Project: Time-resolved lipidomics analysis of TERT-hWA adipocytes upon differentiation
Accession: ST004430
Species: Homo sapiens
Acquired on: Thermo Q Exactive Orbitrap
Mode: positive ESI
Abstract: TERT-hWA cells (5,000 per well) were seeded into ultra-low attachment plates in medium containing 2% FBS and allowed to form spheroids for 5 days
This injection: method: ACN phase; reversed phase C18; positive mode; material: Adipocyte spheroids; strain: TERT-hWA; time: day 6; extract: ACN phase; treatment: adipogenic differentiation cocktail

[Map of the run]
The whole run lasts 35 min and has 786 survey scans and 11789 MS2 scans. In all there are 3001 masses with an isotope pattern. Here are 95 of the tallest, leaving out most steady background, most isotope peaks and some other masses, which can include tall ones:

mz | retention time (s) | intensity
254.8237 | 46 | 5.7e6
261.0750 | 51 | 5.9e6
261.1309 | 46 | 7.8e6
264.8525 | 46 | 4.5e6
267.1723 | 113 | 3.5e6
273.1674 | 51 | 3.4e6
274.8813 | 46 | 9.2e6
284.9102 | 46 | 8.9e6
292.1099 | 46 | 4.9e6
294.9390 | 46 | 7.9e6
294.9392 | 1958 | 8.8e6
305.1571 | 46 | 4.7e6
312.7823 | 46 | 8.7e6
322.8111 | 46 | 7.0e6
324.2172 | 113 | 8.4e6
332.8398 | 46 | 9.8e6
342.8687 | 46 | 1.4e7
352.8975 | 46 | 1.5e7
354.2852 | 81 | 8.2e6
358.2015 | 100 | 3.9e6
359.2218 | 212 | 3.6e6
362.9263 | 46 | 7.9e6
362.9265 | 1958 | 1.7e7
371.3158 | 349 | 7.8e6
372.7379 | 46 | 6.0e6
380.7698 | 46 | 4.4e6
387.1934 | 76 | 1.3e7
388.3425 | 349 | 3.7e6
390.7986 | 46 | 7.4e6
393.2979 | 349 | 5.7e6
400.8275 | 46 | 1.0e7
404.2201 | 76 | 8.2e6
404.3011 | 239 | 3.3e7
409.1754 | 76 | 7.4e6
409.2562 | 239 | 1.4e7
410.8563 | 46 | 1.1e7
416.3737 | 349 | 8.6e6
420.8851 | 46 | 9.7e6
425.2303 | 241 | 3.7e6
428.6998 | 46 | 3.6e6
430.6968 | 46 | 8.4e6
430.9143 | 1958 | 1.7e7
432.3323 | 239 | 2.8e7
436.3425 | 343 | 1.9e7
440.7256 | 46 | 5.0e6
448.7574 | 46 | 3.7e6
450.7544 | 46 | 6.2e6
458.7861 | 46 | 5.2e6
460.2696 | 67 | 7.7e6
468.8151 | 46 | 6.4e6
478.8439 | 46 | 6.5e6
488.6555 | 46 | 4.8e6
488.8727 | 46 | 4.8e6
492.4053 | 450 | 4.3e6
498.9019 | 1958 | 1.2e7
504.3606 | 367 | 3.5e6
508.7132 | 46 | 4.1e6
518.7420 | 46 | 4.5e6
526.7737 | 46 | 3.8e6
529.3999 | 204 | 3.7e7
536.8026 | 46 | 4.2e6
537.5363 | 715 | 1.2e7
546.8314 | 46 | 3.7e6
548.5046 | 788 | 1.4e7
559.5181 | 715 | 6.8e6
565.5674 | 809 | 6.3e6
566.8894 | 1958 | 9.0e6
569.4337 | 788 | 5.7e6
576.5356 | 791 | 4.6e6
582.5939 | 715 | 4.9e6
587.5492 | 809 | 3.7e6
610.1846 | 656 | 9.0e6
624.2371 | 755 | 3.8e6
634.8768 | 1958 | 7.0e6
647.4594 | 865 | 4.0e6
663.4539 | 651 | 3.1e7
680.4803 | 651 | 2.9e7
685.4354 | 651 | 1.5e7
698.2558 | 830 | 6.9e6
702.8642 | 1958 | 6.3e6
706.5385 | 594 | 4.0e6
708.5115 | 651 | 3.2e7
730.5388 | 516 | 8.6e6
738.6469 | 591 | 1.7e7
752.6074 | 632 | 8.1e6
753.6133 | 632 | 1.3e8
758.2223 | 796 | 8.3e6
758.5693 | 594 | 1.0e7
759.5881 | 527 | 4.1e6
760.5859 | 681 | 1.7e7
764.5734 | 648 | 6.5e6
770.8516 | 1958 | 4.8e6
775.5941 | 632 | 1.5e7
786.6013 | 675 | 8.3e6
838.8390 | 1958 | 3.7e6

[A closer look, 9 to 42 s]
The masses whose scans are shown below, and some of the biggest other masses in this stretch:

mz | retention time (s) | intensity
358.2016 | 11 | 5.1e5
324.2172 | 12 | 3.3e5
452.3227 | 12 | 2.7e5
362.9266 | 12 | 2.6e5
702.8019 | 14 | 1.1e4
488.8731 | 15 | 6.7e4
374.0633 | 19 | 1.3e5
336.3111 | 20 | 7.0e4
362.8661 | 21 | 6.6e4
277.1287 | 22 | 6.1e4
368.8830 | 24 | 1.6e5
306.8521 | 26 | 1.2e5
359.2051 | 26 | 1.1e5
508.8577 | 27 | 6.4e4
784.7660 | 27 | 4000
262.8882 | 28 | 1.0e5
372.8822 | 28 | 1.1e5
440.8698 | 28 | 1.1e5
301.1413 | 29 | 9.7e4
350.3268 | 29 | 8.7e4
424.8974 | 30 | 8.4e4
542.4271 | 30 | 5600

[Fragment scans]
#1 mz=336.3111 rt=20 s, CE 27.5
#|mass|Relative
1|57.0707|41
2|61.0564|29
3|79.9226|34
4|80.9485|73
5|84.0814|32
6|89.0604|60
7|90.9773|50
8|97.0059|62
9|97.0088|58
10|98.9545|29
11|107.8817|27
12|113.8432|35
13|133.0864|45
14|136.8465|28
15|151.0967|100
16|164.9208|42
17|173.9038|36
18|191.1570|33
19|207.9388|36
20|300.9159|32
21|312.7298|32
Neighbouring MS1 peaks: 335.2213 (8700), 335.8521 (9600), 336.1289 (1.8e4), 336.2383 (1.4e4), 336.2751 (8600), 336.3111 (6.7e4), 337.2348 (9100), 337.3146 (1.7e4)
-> Ion formula C18H42NO4+; adduct and structure open. This scan alone may not settle the call. Some main peaks are unassigned, so the spectrum may be mixed. The spectrum may be mixed.

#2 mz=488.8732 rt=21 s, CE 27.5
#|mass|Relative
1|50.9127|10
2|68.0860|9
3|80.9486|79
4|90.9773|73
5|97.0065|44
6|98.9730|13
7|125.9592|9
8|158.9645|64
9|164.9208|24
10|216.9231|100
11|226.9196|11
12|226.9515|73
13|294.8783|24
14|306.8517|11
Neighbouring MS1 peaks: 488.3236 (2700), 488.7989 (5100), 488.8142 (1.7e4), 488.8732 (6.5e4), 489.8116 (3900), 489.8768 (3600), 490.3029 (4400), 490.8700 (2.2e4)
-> Reads as inorganic or metal-containing ion. Estimated probability 0.80.

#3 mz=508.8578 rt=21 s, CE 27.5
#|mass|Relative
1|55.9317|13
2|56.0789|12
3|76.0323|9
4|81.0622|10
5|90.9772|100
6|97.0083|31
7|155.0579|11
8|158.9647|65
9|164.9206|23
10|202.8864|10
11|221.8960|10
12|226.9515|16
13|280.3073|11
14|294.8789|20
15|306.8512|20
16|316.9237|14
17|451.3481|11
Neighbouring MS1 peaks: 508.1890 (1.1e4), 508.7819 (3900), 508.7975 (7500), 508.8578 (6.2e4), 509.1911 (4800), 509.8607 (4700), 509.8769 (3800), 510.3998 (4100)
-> Reads as inorganic or metal-containing ion. Estimated probability 0.80.

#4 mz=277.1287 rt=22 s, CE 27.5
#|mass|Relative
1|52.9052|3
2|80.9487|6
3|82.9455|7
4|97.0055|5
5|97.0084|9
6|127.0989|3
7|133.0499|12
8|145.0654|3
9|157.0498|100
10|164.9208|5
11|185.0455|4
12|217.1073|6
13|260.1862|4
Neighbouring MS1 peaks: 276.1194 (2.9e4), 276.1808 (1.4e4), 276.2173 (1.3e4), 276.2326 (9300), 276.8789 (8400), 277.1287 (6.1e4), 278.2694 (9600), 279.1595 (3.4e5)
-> Likely Triethyl citrate, CCOC(=O)CC(O)(CC(=O)OCC)C(=O)OCC (C12H20O7, [M+H]+). Estimated probability 0.85. Likely class: Carboxylic acids and derivatives.
Peaks:
  m/z 133.0499 C5H9O4+
  m/z 157.0498 C7H9O4+
  m/z 217.1073 C10H17O5+ loss of C2H4O2
Structure candidates for C12H20O7 [M+H]+, most likely first:
  Triethyl citrate, CCOC(=O)CC(O)(CC(=O)OCC)C(=O)OCC (0.85)
  something else (0.15)

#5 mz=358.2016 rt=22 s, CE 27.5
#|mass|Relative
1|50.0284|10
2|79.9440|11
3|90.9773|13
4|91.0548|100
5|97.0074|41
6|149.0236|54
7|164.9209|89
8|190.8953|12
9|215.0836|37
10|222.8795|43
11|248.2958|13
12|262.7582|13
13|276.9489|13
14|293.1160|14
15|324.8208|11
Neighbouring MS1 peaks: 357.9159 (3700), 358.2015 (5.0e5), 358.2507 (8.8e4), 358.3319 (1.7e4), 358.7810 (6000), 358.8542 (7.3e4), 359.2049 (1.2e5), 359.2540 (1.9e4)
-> Tentative composition C21H28NO4+. This scan alone may not settle the call. Some main peaks are unassigned, so the spectrum may be mixed.

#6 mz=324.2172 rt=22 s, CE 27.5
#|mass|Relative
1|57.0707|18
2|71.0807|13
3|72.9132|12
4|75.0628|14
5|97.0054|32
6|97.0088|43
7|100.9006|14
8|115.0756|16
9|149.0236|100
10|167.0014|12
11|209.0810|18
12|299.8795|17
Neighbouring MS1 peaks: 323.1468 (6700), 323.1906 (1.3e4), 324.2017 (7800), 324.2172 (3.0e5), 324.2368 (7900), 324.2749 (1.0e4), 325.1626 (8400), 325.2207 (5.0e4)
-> Ion formula C18H30NO4+; adduct and structure open. This scan alone may not settle the call. Some main peaks are unassigned, so the spectrum may be mixed.

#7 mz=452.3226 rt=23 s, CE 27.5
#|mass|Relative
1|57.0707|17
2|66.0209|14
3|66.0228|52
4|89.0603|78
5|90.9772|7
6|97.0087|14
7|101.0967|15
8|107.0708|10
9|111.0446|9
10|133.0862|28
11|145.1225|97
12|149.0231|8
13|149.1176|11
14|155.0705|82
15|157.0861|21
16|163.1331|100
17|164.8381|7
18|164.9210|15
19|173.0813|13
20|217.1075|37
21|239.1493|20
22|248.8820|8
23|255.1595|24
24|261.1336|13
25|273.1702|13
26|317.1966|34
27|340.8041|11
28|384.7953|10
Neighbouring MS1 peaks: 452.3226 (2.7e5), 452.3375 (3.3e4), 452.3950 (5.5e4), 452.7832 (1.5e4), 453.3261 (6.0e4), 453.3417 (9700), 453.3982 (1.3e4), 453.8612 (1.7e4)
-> [M+NH4]+ of C22H42O8; best candidate, uncertain: Bis[2-(2-butoxyethoxy)ethyl] hexandioate, CCCCOCCOCCOC(=O)CCCCC(=O)OCCOCCOCCCC. Estimated probability 0.69.
Peaks:
  m/z 57.0707 C4H9+
  m/z 89.0603 C4H9O2+
  m/z 101.0967 C6H13O+
  m/z 107.0708 C4H11O3+
  m/z 111.0446 C6H7O2+
  m/z 133.0862 C6H13O3+
  m/z 145.1225 C8H17O2+
  m/z 149.0231 C8H5O3+
  m/z 149.1176 C7H17O3+
  m/z 155.0705 C8H11O3+
  m/z 157.0861 C8H13O3+
  m/z 163.1331 C8H19O3+
  m/z 173.0813 C8H13O4+
  m/z 217.1075 C10H17O5+
  m/z 239.1493 C10H23O6+
Structure candidates for C22H42O8 [M+NH4]+, most likely first:
  Bis[2-(2-butoxyethoxy)ethyl] hexandioate, CCCCOCCOCCOC(=O)CCCCC(=O)OCCOCCOCCCC (0.69)
  something else (0.31)

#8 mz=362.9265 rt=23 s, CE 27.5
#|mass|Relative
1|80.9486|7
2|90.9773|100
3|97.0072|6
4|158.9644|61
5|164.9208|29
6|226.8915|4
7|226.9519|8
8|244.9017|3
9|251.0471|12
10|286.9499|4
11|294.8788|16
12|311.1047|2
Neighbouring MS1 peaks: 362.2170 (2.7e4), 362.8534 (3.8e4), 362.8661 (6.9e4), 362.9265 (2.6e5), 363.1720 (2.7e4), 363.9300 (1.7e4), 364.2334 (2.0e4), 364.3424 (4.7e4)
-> Reads as salt cluster ion. Estimated probability 0.80.

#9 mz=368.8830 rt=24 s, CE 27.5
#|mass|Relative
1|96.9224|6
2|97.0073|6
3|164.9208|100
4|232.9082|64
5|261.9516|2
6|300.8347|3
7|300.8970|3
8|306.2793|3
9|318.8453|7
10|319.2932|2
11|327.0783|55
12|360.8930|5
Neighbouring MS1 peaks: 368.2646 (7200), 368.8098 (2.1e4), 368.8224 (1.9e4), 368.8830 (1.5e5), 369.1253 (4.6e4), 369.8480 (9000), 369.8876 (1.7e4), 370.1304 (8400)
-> Reads as inorganic or metal-containing ion. Estimated probability 0.80.

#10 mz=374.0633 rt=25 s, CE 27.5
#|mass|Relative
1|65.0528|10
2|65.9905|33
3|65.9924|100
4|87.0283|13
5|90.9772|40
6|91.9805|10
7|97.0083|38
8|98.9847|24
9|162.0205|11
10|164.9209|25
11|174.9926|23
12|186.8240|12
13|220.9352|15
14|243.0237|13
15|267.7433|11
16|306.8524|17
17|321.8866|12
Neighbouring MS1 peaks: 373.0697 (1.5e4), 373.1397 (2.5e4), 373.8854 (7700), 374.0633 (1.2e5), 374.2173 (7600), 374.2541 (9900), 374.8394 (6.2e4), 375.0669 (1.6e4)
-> Reads as inorganic or metal-containing ion. This scan alone may not settle the call. Estimated probability 0.78.

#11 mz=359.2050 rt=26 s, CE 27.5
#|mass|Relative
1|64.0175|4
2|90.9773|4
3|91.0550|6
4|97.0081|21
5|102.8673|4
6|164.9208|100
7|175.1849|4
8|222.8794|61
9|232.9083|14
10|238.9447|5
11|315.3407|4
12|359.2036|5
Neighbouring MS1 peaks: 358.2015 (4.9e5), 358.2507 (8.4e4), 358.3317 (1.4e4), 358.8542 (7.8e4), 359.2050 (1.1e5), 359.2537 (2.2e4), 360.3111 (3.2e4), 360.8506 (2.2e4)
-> Tentative composition C21H28NO4+. The selected precursor is its M+1 isotope peak. The spectrum may be mixed.

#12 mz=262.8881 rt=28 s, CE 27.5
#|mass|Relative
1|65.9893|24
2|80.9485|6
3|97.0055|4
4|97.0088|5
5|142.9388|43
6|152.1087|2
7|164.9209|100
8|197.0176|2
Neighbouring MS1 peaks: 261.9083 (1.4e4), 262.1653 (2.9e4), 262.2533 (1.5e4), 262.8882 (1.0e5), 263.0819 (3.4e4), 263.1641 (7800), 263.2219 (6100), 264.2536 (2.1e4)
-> Reads as inorganic or metal-containing ion. Estimated probability 0.80.

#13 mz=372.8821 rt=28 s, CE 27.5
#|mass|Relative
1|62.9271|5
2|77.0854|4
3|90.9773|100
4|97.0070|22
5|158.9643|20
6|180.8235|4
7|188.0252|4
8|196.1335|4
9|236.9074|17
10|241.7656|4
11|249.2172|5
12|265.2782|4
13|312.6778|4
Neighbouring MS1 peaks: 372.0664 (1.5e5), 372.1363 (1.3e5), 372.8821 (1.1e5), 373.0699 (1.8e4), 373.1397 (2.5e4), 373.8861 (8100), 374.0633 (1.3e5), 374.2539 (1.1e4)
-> Reads as inorganic or metal-containing ion. Estimated probability 0.80.

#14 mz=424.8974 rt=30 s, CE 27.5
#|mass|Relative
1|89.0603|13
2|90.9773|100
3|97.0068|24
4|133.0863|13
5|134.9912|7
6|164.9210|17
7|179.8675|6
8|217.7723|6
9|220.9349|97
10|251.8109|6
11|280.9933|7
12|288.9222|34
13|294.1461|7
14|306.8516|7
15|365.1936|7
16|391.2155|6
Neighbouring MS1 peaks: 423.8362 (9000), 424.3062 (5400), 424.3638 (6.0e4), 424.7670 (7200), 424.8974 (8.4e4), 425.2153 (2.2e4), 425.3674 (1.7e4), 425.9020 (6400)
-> Reads as inorganic or metal-containing ion. This scan alone may not settle the call. Estimated probability 0.78.

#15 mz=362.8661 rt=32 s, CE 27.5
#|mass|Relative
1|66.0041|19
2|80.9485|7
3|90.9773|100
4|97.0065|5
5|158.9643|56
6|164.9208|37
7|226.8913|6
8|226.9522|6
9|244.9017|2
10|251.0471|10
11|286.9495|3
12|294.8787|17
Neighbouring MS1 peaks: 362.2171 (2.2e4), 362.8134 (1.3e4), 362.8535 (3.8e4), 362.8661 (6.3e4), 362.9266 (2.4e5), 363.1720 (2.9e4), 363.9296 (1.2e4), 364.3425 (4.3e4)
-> Reads as inorganic or metal-containing ion. Estimated probability 0.80. The spectrum may be mixed.

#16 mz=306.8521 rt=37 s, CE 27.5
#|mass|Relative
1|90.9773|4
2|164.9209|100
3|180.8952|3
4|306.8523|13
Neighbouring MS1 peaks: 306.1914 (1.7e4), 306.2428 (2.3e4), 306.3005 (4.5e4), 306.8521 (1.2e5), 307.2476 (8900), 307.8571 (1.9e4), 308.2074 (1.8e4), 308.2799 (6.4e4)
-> Reads as inorganic or metal-containing ion. Estimated probability 0.80.

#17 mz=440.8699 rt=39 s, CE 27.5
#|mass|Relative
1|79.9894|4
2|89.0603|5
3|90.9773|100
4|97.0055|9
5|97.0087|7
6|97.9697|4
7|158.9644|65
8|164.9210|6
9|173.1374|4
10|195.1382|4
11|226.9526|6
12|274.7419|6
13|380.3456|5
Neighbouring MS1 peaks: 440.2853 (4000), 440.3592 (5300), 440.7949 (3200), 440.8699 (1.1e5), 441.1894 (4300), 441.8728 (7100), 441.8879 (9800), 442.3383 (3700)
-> Reads as inorganic or metal-containing ion. Estimated probability 0.80.

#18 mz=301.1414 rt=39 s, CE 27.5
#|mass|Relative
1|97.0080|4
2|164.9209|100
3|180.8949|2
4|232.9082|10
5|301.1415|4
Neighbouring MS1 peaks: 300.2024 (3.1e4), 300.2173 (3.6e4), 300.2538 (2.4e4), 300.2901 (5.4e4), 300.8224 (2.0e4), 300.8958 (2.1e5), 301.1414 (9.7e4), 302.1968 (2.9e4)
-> Ion formula C16H22NaO4+; adduct and structure open. This ion alone may not settle the call. Some main peaks are unassigned, so the spectrum may be mixed. The spectrum may be mixed.

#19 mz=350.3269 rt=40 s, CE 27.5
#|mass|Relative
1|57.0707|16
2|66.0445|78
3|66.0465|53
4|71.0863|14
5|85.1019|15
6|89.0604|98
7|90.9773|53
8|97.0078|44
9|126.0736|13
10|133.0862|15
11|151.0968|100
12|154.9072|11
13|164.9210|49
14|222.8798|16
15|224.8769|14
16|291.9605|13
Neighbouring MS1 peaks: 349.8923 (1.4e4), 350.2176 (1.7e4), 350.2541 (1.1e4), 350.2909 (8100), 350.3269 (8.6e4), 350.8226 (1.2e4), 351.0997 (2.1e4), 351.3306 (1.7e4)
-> Ion C19H44NO4+, likely [M+NH4]+ of C19H40O4; structure open. Estimated probability 0.85. Likely class: Organooxygen compounds.
Peaks:
  m/z 57.0707 C4H9+
  m/z 71.0863 C5H11+
  m/z 85.1019 C6H13+
  m/z 151.0968 C6H15O4+
Structure candidates for C19H40O4 [M+NH4]+, most likely first:
  2-[2-(2-tridecoxyethoxy)ethoxy]ethanol, CCCCCCCCCCCCCOCCOCCOCCO (0.48)
  2-[2-[2-(11-methyldodecoxy)ethoxy]ethoxy]ethanol, CC(C)CCCCCCCCCCOCCOCCOCCO (0.03)
  something else (0.49)

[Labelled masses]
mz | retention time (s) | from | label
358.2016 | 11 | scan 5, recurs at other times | tentatively C21H28NO4+ (the spectrum may be mixed) (perhaps background, or a peak's tail)
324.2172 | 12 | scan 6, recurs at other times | probably C18H30NO4+ (the spectrum may be mixed) (perhaps background, or a peak's tail)
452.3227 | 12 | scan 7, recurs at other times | tentatively Bis[2-(2-butoxyethoxy)ethyl] hexandioate, C22H42O8 [M+NH4]+, usually a lab contaminant (perhaps background, or a peak's tail)
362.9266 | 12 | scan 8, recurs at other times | probably a salt cluster ion (perhaps background, or a peak's tail)
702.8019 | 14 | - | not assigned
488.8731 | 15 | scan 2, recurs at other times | probably an inorganic or metal-containing ion (perhaps background, or a peak's tail)
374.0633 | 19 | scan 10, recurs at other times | probably an inorganic or metal-containing ion (perhaps background, or a peak's tail)
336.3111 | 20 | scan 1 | probably C18H42NO4+ (the spectrum may be mixed)
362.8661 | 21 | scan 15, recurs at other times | probably an inorganic or metal-containing ion (perhaps background, or a peak's tail)
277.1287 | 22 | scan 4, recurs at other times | likely Triethyl citrate, C12H20O7 [M+H]+, usually a lab contaminant (perhaps background, or a peak's tail)
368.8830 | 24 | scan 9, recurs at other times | probably an inorganic or metal-containing ion (perhaps background, or a peak's tail)
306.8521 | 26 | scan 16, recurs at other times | probably an inorganic or metal-containing ion (perhaps background, or a peak's tail)
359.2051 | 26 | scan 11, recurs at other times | perhaps an isotope peak of C21H28NO4+ (perhaps background, or a peak's tail)
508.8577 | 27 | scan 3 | probably an inorganic or metal-containing ion
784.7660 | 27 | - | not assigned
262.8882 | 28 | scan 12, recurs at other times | probably an inorganic or metal-containing ion (perhaps background, or a peak's tail)
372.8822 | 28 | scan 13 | probably an inorganic or metal-containing ion
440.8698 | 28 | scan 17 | probably an inorganic or metal-containing ion
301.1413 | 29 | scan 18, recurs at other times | probably C16H22NaO4+ (the spectrum may be mixed) (perhaps background, or a peak's tail)
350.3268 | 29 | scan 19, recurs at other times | probably C19H40O4 [M+NH4]+ (perhaps background, or a peak's tail)
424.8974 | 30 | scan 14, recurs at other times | probably an inorganic or metal-containing ion (perhaps background, or a peak's tail)
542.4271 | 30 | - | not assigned